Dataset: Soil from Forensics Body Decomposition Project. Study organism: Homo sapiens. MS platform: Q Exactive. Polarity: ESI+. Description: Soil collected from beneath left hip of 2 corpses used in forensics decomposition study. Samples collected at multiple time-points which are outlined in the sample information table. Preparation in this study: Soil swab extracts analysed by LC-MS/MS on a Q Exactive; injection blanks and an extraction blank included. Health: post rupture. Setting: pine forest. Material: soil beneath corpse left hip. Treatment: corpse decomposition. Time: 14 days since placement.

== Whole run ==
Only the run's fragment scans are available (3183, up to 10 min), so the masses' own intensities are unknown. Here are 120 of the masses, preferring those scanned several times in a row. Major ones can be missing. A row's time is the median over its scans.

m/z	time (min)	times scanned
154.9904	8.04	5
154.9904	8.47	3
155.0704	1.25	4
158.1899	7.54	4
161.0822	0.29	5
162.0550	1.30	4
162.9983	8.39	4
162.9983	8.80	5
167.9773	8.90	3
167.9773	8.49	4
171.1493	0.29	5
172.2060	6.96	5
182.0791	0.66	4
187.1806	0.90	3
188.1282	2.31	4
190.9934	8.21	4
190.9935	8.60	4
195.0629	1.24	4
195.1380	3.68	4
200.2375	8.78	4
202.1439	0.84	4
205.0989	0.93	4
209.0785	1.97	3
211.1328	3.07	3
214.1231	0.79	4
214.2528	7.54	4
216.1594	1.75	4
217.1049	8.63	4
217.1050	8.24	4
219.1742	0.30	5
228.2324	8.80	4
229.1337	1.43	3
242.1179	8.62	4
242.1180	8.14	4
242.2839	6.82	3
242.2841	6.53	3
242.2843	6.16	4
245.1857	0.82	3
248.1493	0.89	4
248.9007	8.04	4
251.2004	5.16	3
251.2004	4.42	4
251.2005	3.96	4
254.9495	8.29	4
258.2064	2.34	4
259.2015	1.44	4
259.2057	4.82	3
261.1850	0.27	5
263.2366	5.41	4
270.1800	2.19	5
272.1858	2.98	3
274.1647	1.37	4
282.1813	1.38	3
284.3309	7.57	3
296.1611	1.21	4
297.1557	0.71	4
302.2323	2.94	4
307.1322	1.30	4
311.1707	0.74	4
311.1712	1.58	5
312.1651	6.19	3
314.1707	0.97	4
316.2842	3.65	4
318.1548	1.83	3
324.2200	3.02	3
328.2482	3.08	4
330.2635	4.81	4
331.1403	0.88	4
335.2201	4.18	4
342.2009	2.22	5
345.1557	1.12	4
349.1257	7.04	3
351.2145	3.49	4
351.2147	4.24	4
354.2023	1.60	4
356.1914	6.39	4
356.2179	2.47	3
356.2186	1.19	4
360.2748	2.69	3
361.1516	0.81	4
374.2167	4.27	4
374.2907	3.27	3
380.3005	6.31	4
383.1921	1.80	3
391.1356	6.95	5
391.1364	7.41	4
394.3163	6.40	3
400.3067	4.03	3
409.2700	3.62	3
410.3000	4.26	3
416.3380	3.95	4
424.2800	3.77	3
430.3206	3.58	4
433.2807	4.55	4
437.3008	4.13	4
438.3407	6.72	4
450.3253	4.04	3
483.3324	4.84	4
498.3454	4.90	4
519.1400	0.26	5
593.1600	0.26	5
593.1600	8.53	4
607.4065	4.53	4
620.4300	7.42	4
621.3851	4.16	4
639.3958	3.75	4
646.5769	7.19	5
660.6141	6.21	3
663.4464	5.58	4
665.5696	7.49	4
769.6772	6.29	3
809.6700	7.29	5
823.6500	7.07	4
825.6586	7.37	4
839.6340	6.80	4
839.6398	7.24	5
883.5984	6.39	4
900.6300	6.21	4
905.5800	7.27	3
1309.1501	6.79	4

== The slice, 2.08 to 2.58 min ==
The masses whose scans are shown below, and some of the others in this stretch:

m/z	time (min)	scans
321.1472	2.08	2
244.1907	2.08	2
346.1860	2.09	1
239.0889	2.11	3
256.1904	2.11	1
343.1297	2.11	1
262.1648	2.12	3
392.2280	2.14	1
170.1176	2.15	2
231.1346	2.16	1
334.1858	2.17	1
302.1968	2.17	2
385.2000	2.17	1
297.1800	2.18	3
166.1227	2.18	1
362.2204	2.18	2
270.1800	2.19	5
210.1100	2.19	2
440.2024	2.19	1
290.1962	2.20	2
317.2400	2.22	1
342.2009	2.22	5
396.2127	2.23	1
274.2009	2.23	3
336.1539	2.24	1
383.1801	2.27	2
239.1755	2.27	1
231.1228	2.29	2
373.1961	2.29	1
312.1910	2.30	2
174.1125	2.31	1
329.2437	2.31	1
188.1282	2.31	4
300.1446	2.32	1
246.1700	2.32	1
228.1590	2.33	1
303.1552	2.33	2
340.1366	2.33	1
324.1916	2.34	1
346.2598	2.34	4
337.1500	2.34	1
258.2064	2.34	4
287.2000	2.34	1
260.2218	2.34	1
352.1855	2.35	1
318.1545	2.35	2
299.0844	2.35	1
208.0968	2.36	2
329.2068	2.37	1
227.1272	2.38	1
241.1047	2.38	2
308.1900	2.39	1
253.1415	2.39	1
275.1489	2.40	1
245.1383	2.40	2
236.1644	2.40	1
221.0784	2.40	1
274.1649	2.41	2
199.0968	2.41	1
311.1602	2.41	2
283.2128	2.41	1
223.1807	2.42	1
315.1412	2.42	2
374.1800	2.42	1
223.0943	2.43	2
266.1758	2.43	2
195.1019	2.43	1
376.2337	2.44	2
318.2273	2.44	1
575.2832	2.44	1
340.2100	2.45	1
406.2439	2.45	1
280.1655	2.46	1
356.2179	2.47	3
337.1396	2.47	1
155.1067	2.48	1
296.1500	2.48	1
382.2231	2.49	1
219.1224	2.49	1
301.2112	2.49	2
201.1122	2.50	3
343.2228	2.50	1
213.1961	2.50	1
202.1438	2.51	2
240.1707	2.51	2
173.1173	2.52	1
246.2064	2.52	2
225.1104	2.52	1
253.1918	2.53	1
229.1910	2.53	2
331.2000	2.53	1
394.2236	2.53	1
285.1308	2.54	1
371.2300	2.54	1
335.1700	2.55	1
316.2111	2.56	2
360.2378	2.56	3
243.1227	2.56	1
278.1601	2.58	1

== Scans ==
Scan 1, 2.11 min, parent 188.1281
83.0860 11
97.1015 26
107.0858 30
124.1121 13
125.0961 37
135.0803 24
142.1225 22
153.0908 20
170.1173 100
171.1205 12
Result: Ion formula C9H18NO3+; adduct and structure open. Estimated probability 1.00. Likely class: Fatty Acyls.
Assigned peaks: m/z 83.0860 C6H11+; m/z 97.1015 C7H13+ (loss of C2H5NO3); m/z 107.0858 C8H11+; m/z 124.1121 C8H14N+ (loss of CH2O2 + H2O); m/z 135.0803 C9H11O+ (loss of 2 H2O + NH3); m/z 142.1225 C8H16NO+ (loss of CH2O2); m/z 153.0908 C9H13O2+ (loss of H2O + NH3); m/z 170.1173 C9H16NO2+ (loss of H2O)

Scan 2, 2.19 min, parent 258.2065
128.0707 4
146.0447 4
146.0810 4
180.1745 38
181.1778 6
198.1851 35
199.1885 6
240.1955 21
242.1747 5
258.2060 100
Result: Ion C14H28NO3+, likely [M+H]+ of C14H27NO3; structure open. Estimated probability 0.91. Likely class: Carboxylic acids and derivatives.
Assigned peaks: m/z 128.0707 C6H10NO2+; m/z 146.0810 C6H12NO3+; m/z 180.1745 C12H22N+ (loss of C2H6O3); m/z 198.1851 C12H24NO+ (loss of C2H4O2); m/z 240.1955 C14H26NO2+ (loss of H2O); m/z 242.1747 C13H24NO3+ (loss of CH4); m/z 258.2060 C14H28NO3+ precursor

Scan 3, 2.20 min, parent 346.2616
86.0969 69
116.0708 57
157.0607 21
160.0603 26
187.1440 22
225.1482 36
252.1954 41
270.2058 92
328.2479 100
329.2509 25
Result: Fragments with one fitting formula: 116.0708 C5H10NO2+, 86.0969 C5H12N+.

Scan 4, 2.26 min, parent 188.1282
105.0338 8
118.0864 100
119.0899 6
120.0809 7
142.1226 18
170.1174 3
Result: Ion C9H18NO3+, likely [M+H]+ of C9H17NO3; structure open. Estimated probability 0.98. Likely class: Carboxylic acids and derivatives.
Assigned peaks: m/z 118.0864 C5H12NO2+ (loss of C4H6O); m/z 120.0809 C8H10N+; m/z 142.1226 C8H16NO+ (loss of CH2O2)

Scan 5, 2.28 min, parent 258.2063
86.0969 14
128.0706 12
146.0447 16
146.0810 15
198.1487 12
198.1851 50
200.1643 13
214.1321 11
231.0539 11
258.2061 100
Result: Ion C14H28NO3+, likely [M+H]+ of C14H27NO3; structure open. Estimated probability 0.84.
Assigned peaks: m/z 86.0969 C5H12N+; m/z 128.0706 C6H10NO2+; m/z 146.0810 C6H12NO3+; m/z 198.1487 C11H20NO2+ (loss of C3H8O); m/z 198.1851 C12H24NO+ (loss of C2H4O2); m/z 200.1643 C11H22NO2+ (loss of C3H6O); m/z 258.2061 C14H28NO3+ precursor

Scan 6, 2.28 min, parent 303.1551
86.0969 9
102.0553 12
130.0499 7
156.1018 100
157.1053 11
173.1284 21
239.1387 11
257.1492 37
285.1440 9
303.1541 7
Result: Ion C13H23N2O6+, likely [M+H]+ of C13H22N2O6; structure open. Estimated probability 0.98. Likely class: Carboxylic acids and derivatives.
Assigned peaks: m/z 86.0969 C5H12N+; m/z 102.0553 C4H8NO2+; m/z 130.0499 C5H8NO3+; m/z 156.1018 C8H14NO2+; m/z 173.1284 C8H17N2O2+; m/z 239.1387 C12H19N2O3+ (loss of CH2O2 + H2O); m/z 257.1492 C12H21N2O4+ (loss of CH2O2); m/z 285.1440 C13H21N2O5+ (loss of H2O); m/z 303.1541 C13H23N2O6+ precursor

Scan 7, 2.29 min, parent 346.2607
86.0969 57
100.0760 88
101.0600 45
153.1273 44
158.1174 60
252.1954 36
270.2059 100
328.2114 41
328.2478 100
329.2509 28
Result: Ion C18H36NO5+, likely [M+H]+ of C18H35NO5; structure open. Estimated probability 0.87.
Assigned peaks: m/z 86.0969 C5H12N+; m/z 100.0760 C5H10NO+; m/z 101.0600 C5H9O2+; m/z 153.1273 C10H17O+; m/z 158.1174 C8H16NO2+; m/z 252.1954 C15H26NO2+; m/z 270.2059 C15H28NO3+ (loss of C3H8O2); m/z 328.2478 C18H34NO4+ (loss of H2O)
Candidates for C18H35NO5 [M+H]+, with the chance of each: CC1CCCC(C)(O)CCCN(C)C(C)C(O)C(C)(O)COC1=O: 0.05; CC1CNC(C)C(O)C(C)(O)COC(=O)C(C)CCCC(C)(O)C1: 0.03; CCC1OC(=O)C(C)CCCC(C)(O)CCCNC(C)C(O)C1O: 0.03; other: 0.89

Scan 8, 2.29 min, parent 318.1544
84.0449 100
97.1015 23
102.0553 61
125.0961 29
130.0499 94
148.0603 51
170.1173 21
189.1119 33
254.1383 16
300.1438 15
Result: Ion C14H24NO7+, likely [M+H]+ of C14H23NO7; structure open. Estimated probability 0.99. Likely class: Carboxylic acids and derivatives.
Assigned peaks: m/z 84.0449 C4H6NO+; m/z 97.1015 C7H13+; m/z 102.0553 C4H8NO2+; m/z 130.0499 C5H8NO3+; m/z 148.0603 C5H10NO4+; m/z 170.1173 C9H16NO2+; m/z 189.1119 C9H17O4+; m/z 254.1383 C13H20NO4+ (loss of CH2O2 + H2O); m/z 300.1438 C14H22NO6+ (loss of H2O)
Candidates for C14H23NO7 [M+H]+, with the chance of each: O=C(O)CCCCCCCC(=O)NC(CCC(=O)O)C(=O)O (in silico): 0.22; other: 0.78

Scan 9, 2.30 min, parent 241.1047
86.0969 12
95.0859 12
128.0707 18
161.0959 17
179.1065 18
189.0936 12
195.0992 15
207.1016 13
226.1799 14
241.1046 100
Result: Neutral losses: CH2O2 to 195.0992. Fragments with one fitting formula: 95.0859 C7H11+, 86.0969 C5H12N+.

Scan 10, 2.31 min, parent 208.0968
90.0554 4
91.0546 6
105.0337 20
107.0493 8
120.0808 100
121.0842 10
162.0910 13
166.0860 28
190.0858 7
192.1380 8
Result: Formula C11H13NO3, ion [M+H]+. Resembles N-acetylphenylalanine (CC(=O)NC(Cc1ccccc1)C(=O)O) but not peak for peak; possibly an isomer. Class: Carboxylic acids and derivatives.
Assigned peaks: m/z 120.0808 C8H10N+ (loss of C3H4O3); m/z 162.0910 C10H12NO+ (loss of CH2O2); m/z 166.0860 C9H12NO2+ (loss of C2H2O); m/z 190.0858 C11H12NO2+ (loss of H2O)

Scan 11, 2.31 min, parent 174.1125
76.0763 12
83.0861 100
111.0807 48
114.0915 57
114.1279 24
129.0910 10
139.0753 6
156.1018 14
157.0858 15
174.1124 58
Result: Ion formula C8H16NO3+; adduct and structure open. Estimated probability 1.00.
Assigned peaks: m/z 83.0861 C6H11+ (loss of C2H5NO3); m/z 111.0807 C7H11O+ (loss of CH5NO2); m/z 129.0910 C7H13O2+ (loss of CH3NO); m/z 139.0753 C8H11O2+ (loss of H2O + NH3); m/z 156.1018 C8H14NO2+ (loss of H2O); m/z 157.0858 C8H13O3+ (loss of NH3); m/z 174.1124 C8H16NO3+ precursor

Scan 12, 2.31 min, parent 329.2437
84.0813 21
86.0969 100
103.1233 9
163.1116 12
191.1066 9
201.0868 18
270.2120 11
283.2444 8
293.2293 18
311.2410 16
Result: Fragments with one fitting formula: 103.1233 C5H15N2+, 86.0969 C5H12N+, 84.0813 C5H10N+. Candidate ion formulas, none certain: C17H33N2O4+ 0.45.

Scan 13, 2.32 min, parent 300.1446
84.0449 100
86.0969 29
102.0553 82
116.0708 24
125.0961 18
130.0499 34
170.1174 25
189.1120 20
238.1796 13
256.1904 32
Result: Comes out with scan 8, and the two masses fit one molecule, C14H23NO7, as [M+H]+ there and [M+H-H2O]+ here. The ion is then C14H22NO6+.
Assigned peaks: m/z 84.0449 C4H6NO+; m/z 86.0969 C5H12N+; m/z 102.0553 C4H8NO2+; m/z 116.0708 C5H10NO2+; m/z 130.0499 C5H8NO3+; m/z 170.1174 C9H16NO2+; m/z 189.1120 C9H17O4+

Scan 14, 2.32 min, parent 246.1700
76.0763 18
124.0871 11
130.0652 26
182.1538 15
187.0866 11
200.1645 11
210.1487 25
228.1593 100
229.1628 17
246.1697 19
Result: Ion formula C12H24NO4+; adduct and structure open. Estimated probability 1.00.
Assigned peaks: m/z 76.0763 C3H10NO+; m/z 130.0652 C9H8N+; m/z 182.1538 C11H20NO+ (loss of CH2O2 + H2O); m/z 200.1645 C11H22NO2+ (loss of CH2O2); m/z 210.1487 C12H20NO2+ (loss of 2 H2O); m/z 228.1593 C12H22NO3+ (loss of H2O); m/z 246.1697 C12H24NO4+ precursor

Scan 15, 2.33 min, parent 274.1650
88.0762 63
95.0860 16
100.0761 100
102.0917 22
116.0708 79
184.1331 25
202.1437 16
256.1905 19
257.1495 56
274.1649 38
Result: Ion formula probably C13H24NO5+. Estimated probability 0.59.
Assigned peaks: m/z 88.0762 C4H10NO+; m/z 95.0860 C7H11+; m/z 100.0761 C5H10NO+; m/z 102.0917 C5H12NO+; m/z 116.0708 C5H10NO2+; m/z 184.1331 C10H18NO2+ (loss of C3H6O3); m/z 202.1437 C10H20NO3+ (loss of C3H4O2); m/z 274.1649 C13H24NO5+ precursor

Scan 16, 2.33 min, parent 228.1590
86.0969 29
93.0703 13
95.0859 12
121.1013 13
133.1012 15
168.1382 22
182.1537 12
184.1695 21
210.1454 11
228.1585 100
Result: Ion formula C12H22NO3+; adduct and structure open. Estimated probability 1.00.
Assigned peaks: m/z 86.0969 C5H12N+; m/z 93.0703 C7H9+; m/z 95.0859 C7H11+; m/z 168.1382 C10H18NO+ (loss of C2H4O2); m/z 182.1537 C11H20NO+ (loss of CH2O2); m/z 184.1695 C11H22NO+ (loss of CO2); m/z 228.1585 C12H22NO3+ precursor

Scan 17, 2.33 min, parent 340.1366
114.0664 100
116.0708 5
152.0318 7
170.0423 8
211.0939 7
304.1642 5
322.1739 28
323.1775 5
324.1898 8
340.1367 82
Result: Appears at about the same time as scan 8, and together they fit one molecule, C14H23NO7, as [M+H]+ there and [M+Na]+ here. That would make the ion C14H23NNaO7+.

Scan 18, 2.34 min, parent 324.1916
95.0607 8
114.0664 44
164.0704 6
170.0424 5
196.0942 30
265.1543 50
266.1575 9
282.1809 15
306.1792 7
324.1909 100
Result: Ion C16H26N3O4+, likely [M+H]+ of C16H25N3O4; structure open. Estimated probability 0.80.
Assigned peaks: m/z 95.0607 C5H7N2+; m/z 114.0664 C4H8N3O+; m/z 164.0704 C9H10NO2+; m/z 265.1543 C14H21N2O3+ (loss of C2H5NO); m/z 282.1809 C14H24N3O3+ (loss of C2H2O); m/z 324.1909 C16H26N3O4+ precursor

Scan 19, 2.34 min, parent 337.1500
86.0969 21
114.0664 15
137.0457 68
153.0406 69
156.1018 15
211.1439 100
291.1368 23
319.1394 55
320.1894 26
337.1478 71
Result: Neutral losses: H2O to 319.1394. Fragments with one fitting formula: 137.0457 C5H5N4O+, 114.0664 C4H8N3O+, 86.0969 C5H12N+. Candidate ion formulas, none certain: C15H21N4O5+ 0.48.

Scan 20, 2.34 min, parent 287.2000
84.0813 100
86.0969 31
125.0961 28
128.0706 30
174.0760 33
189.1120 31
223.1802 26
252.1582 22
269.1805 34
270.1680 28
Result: Fragments with one fitting formula: 86.0969 C5H12N+, 84.0813 C5H10N+.

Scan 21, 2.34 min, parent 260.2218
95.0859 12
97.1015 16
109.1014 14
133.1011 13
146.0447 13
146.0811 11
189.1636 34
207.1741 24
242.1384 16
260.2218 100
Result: Ion formula C14H30NO3+; adduct and structure open. Estimated probability 0.97.
Assigned peaks: m/z 95.0859 C7H11+; m/z 97.1015 C7H13+; m/z 109.1014 C8H13+; m/z 189.1636 C14H21+; m/z 207.1741 C14H23O+ (loss of 2 H2O + NH3); m/z 260.2218 C14H30NO3+ precursor

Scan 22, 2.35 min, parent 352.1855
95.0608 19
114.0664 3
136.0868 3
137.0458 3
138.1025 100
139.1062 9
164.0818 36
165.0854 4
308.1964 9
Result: Fragments with one fitting formula: 138.1025 C7H12N3+, 95.0608 C5H7N2+.

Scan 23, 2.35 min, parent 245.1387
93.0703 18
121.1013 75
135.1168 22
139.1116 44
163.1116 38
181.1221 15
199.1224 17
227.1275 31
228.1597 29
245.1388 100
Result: Ion C12H21O5+, likely [M+H]+ of C12H20O5; structure open. Estimated probability 0.89.
Assigned peaks: m/z 93.0703 C7H9+; m/z 135.1168 C10H15+; m/z 139.1116 C9H15O+; m/z 163.1116 C11H15O+; m/z 181.1221 C11H17O2+ (loss of CH2O2 + H2O); m/z 227.1275 C12H19O4+ (loss of H2O); m/z 245.1388 C12H21O5+ precursor
Candidates for C12H20O5 [M+H]+, with the chance of each: Pandangolide 1a, CC1CCCCCC(O)C(=O)C(O)CC(=O)O1: 0.04; 6-[5-(carboxymethyl)oxolan-2-yl]hexanoic acid, O=C(O)CCCCCC1CCC(CC(=O)O)O1: 0.04; O=C(O)CCCCCCCC1OC(=O)CC1O: 0.03; other: 0.89

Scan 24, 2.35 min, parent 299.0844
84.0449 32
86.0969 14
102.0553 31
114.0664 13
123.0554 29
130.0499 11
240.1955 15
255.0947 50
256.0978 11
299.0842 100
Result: Ion formula probably C16H15N2O2S+. A better scan would help confirm this. Estimated probability 0.71.
Assigned peaks: m/z 84.0449 C4H6NO+; m/z 102.0553 C4H8NO2+; m/z 123.0554 C6H7N2O+; m/z 255.0947 C15H15N2S+ (loss of CO2); m/z 299.0842 C16H15N2O2S+ precursor

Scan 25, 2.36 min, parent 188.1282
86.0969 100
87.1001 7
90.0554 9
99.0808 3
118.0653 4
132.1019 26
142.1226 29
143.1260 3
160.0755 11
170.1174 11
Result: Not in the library, but it fragments like N-acetyl-l-leucine (CC(=O)NC(CC(C)C)C(=O)O) offset by +14.0157 = +CH2. Ion C9H18NO3+, neutral C9H17NO3. Most simply one more CH2 (methylated form or homolog), position undetermined. Treat the relationship as a lead only.
Assigned peaks: m/z 86.0969 C5H12N+; m/z 132.1019 C6H14NO2+ (loss of C3H4O); m/z 142.1226 C8H16NO+ (loss of CH2O2); m/z 170.1174 C9H16NO2+ (loss of H2O)

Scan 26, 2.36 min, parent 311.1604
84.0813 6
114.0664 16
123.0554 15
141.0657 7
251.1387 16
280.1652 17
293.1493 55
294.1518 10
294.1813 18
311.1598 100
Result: Ion formula probably C15H23N2O5+. Estimated probability 0.57.
Assigned peaks: m/z 84.0813 C5H10N+; m/z 123.0554 C6H7N2O+; m/z 141.0657 C6H9N2O2+; m/z 251.1387 C13H19N2O3+ (loss of C2H4O2); m/z 293.1493 C15H21N2O4+ (loss of H2O); m/z 311.1598 C15H23N2O5+ precursor

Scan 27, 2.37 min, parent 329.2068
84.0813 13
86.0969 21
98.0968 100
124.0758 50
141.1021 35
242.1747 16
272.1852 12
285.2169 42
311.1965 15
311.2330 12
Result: Ion C16H29N2O5+, likely [M+H]+ of C16H28N2O5; structure open. Estimated probability 0.84.
Assigned peaks: m/z 84.0813 C5H10N+; m/z 86.0969 C5H12N+; m/z 98.0968 C6H12N+; m/z 124.0758 C7H10NO+; m/z 141.1021 C7H13N2O+; m/z 242.1747 C13H24NO3+ (loss of C3H5NO2); m/z 272.1852 C14H26NO4+ (loss of C2H3NO); m/z 285.2169 C15H29N2O3+ (loss of CO2); m/z 311.1965 C16H27N2O4+ (loss of H2O)

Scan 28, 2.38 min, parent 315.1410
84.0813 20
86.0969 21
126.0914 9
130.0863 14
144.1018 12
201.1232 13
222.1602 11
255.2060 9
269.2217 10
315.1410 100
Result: Fragments with one fitting formula: 130.0863 C6H12NO2+, 126.0914 C7H12NO+, 86.0969 C5H12N+, 84.0813 C5H10N+.

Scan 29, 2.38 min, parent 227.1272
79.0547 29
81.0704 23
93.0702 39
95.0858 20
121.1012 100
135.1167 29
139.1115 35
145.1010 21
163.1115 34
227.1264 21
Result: Comes out with scan 23, and together they fit one molecule, C12H20O5, as [M+H]+ there and [M+H-H2O]+ here. So this ion is probably C12H19O4+.
Assigned peaks: m/z 79.0547 C6H7+; m/z 81.0704 C6H9+; m/z 93.0702 C7H9+; m/z 95.0858 C7H11+; m/z 135.1167 C10H15+ (loss of C2H4O4); m/z 139.1115 C9H15O+ (loss of C3H4O3); m/z 145.1010 C11H13+; m/z 163.1115 C11H15O+ (loss of CH2O2 + H2O); m/z 227.1264 C12H19O4+ precursor

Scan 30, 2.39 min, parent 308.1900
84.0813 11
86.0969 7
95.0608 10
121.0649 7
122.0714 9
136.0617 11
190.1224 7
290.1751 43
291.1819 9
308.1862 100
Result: Fragments with one fitting formula: 136.0617 C5H6N5+, 122.0714 C6H8N3+, 95.0608 C5H7N2+, 86.0969 C5H12N+, 84.0813 C5H10N+.

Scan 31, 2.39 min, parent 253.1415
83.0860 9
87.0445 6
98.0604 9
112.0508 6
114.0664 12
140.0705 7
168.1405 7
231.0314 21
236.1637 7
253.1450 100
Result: Fragments with one fitting formula: 114.0664 C4H8N3O+, 112.0508 C4H6N3O+, 87.0445 C4H7O2+, 83.0860 C6H11+.

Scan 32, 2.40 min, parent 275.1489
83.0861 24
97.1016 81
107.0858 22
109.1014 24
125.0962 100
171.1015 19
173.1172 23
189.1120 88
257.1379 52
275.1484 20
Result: Formula C13H22O6 ([M+H]+), rings plus double bonds: 3. No structure assigned.
Assigned peaks: m/z 83.0861 C6H11+; m/z 97.1016 C7H13+; m/z 107.0858 C8H11+; m/z 109.1014 C8H13+; m/z 171.1015 C9H15O3+; m/z 173.1172 C9H17O3+; m/z 189.1120 C9H17O4+ (loss of C4H6O2); m/z 257.1379 C13H21O5+ (loss of H2O); m/z 275.1484 C13H23O6+ precursor

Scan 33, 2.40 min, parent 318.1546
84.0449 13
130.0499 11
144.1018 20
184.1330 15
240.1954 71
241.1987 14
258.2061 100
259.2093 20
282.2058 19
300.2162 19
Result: Ion formula probably C14H24NO7+. Some main peaks are unassigned, so the spectrum may be mixed.

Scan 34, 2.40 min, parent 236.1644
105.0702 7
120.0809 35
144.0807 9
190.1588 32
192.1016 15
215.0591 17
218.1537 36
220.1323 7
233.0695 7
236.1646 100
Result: Ion formula C14H22NO2+; adduct and structure open. Estimated probability 0.99.
Assigned peaks: m/z 105.0702 C8H9+; m/z 120.0809 C8H10N+; m/z 190.1588 C13H20N+ (loss of CH2O2); m/z 192.1016 C11H14NO2+ (loss of C3H8); m/z 218.1537 C14H20NO+ (loss of H2O); m/z 236.1646 C14H22NO2+ precursor

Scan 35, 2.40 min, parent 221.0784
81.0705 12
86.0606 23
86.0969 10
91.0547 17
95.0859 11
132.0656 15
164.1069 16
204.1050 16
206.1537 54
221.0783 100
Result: Fragments with one fitting formula: 132.0656 C5H10NO3+, 95.0859 C7H11+, 91.0547 C7H7+, 86.0969 C5H12N+, 86.0606 C4H8NO+, 81.0705 C6H9+.

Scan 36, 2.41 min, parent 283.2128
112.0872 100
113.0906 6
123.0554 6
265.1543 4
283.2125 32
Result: Ion formula probably C14H27N4O2+. Estimated probability 0.65.
Assigned peaks: m/z 112.0872 C5H10N3+; m/z 123.0554 C6H7N2O+; m/z 283.2125 C14H27N4O2+ precursor

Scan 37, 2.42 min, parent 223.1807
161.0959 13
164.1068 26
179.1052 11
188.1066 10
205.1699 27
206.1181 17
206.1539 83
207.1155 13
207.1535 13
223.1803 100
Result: Ion formula probably C13H23N2O+. Estimated probability 0.78.
Assigned peaks: m/z 164.1068 C10H14NO+ (loss of C3H9N); m/z 205.1699 C13H21N2+ (loss of H2O); m/z 206.1539 C13H20NO+ (loss of NH3); m/z 223.1803 C13H23N2O+ precursor

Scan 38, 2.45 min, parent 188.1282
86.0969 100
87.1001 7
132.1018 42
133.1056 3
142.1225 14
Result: Ion formula C9H18NO3+; adduct and structure open. Estimated probability 1.00. Likely class: Carboxylic acids and derivatives.
Assigned peaks: m/z 86.0969 C5H12N+; m/z 132.1018 C6H14NO2+ (loss of C3H4O); m/z 142.1225 C8H16NO+ (loss of CH2O2)

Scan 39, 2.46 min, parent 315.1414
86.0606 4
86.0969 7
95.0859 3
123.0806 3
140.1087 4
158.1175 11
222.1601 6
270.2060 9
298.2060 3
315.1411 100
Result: Fragments with one fitting formula: 158.1175 C8H16NO2+, 123.0806 C8H11O+, 95.0859 C7H11+, 86.0969 C5H12N+, 86.0606 C4H8NO+.

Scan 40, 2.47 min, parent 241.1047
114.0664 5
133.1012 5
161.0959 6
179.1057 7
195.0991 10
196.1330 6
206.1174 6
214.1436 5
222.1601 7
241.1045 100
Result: Neutral losses: CH2O2 to 195.0991. Fragments with one fitting formula: 114.0664 C4H8N3O+.

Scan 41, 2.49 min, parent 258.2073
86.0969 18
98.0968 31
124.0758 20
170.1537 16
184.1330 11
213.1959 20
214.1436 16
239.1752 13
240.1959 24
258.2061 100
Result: Ion formula probably C14H28NO3+. Estimated probability 0.75.
Assigned peaks: m/z 86.0969 C5H12N+; m/z 98.0968 C6H12N+; m/z 124.0758 C7H10NO+; m/z 170.1537 C10H20NO+ (loss of C4H8O2); m/z 184.1330 C10H18NO2+ (loss of C4H10O); m/z 214.1436 C11H20NO3+ (loss of C3H8); m/z 240.1959 C14H26NO2+ (loss of H2O); m/z 258.2061 C14H28NO3+ precursor

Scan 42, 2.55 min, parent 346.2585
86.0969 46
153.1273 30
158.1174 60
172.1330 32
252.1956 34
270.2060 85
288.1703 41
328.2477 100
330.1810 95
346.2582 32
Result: Ion C18H36NO5+, likely [M+H]+ of C18H35NO5; structure open. Estimated probability 0.87.
Assigned peaks: m/z 86.0969 C5H12N+; m/z 153.1273 C10H17O+; m/z 158.1174 C8H16NO2+; m/z 172.1330 C9H18NO2+; m/z 252.1956 C15H26NO2+; m/z 270.2060 C15H28NO3+ (loss of C3H8O2); m/z 328.2477 C18H34NO4+ (loss of H2O); m/z 346.2582 C18H36NO5+ precursor
Candidates for C18H35NO5 [M+H]+, with the chance of each: CC1CCCC(C)(O)CCCN(C)C(C)C(O)C(C)(O)COC1=O: 0.05; CC1CNC(C)C(O)C(C)(O)COC(=O)C(C)CCCC(C)(O)C1: 0.03; CCC1OC(=O)C(C)CCCC(C)(O)CCCNC(C)C(O)C1O: 0.03; other: 0.89

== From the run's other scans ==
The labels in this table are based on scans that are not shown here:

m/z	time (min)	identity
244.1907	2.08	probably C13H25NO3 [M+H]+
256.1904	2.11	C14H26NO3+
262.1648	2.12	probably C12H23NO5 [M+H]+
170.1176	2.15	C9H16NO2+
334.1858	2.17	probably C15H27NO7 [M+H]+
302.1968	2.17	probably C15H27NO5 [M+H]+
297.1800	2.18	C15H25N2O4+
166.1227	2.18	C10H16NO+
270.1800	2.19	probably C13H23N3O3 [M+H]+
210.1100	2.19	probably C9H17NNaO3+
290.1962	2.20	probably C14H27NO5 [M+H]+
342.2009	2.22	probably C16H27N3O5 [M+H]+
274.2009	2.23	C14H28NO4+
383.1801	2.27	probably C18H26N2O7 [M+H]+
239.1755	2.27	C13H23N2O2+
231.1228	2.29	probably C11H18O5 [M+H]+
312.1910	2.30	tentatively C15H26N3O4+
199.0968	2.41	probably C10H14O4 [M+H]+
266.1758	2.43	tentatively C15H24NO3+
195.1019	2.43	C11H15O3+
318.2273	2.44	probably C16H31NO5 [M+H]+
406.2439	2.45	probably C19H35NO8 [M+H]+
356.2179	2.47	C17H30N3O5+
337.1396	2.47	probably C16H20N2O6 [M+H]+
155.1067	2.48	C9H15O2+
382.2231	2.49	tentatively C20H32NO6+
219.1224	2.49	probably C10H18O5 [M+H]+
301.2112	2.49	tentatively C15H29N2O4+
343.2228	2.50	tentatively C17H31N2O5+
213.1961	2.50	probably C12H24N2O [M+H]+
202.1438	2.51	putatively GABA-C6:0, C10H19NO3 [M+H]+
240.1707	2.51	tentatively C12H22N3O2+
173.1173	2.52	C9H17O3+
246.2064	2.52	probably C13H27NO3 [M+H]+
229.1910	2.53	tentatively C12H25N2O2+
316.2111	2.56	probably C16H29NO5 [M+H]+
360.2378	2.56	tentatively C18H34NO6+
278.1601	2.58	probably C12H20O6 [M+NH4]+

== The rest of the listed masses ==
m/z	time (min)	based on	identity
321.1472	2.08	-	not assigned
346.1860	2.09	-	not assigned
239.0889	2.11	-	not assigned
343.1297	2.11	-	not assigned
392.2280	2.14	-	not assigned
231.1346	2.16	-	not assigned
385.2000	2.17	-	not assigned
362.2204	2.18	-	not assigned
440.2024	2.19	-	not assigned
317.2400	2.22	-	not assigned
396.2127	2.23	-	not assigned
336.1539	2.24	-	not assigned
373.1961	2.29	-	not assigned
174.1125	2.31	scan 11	C8H16NO3+
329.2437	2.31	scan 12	not assigned
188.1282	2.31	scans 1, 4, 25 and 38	probably C9H17NO3 [M+H]+
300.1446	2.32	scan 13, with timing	probably [M+H-H2O]+ of the molecule that gives 318.1545 (C14H23NO7)
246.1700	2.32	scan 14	C12H24NO4+
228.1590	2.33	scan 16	C12H22NO3+
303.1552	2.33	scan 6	probably C13H22N2O6 [M+H]+
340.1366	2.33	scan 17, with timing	probably [M+Na]+ of the molecule that gives 318.1545 (C14H23NO7)
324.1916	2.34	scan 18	probably C16H25N3O4 [M+H]+
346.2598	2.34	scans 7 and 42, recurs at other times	probably C18H35NO5 [M+H]+ (perhaps background, or a peak's tail)
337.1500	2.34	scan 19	not assigned
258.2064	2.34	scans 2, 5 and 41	probably C14H27NO3 [M+H]+
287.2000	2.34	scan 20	not assigned
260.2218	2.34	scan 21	C14H30NO3+
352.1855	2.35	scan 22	not assigned
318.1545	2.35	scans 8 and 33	probably C14H23NO7 [M+H]+
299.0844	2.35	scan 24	tentatively C16H15N2O2S+
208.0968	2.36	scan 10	tentatively N-acetylphenylalanine or an isomer, C11H13NO3 [M+H]+
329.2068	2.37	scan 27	probably C16H28N2O5 [M+H]+
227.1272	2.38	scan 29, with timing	probably [M+H-H2O]+ of the molecule that gives 245.1383 (C12H20O5)
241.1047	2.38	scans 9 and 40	not assigned
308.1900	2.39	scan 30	not assigned
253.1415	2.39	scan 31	not assigned
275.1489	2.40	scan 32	probably C13H22O6 [M+H]+
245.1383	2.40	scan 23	probably C12H20O5 [M+H]+
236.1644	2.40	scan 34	C14H22NO2+
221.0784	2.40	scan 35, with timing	probably [M+Na]+ of the molecule that gives 199.0968 (C10H14O4)
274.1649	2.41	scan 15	tentatively C13H24NO5+
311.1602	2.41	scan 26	tentatively C15H23N2O5+
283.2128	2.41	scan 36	tentatively C14H27N4O2+
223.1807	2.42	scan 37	tentatively C13H23N2O+
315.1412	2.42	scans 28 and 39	not assigned
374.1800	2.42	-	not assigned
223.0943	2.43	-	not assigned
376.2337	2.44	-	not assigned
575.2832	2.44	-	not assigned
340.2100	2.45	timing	probably [M+Na]+ of the molecule that gives 318.2273 (C16H31NO5)
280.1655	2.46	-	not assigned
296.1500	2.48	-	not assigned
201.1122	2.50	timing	probably [M+H-H2O]+ of the molecule that gives 219.1224 (C10H18O5)
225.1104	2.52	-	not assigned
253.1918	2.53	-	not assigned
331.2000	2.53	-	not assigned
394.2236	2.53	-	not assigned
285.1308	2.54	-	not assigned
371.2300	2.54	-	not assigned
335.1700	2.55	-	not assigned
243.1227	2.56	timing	probably [M+H-H2O]+ of the molecule that gives 278.1601 (C12H20O6)

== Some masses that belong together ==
- At 2.35 min, 3 masses probably come from one molecule, C14H23NO7: 318.1545 [M+H]+, 340.1366 [M+Na]+ and 300.1446 [M+H-H2O]+.
- At 2.40 min, 2 masses probably come from one molecule, C12H20O5: 245.1383 [M+H]+ and 227.1272 [M+H-H2O]+.
- At 2.41 min, 2 masses probably come from one molecule, C10H14O4: 199.0968 [M+H]+ and 221.0784 [M+Na]+.
- At 2.44 min, 2 masses probably come from one molecule, C16H31NO5: 318.2273 [M+H]+ and 340.2100 [M+Na]+.
- At 2.49 min, 2 masses probably come from one molecule, C10H18O5: 219.1224 [M+H]+ and 201.1122 [M+H-H2O]+.
- At 2.58 min, 2 masses probably come from one molecule, C12H20O6: 278.1601 [M+NH4]+ and 243.1227 [M+H-H2O]+.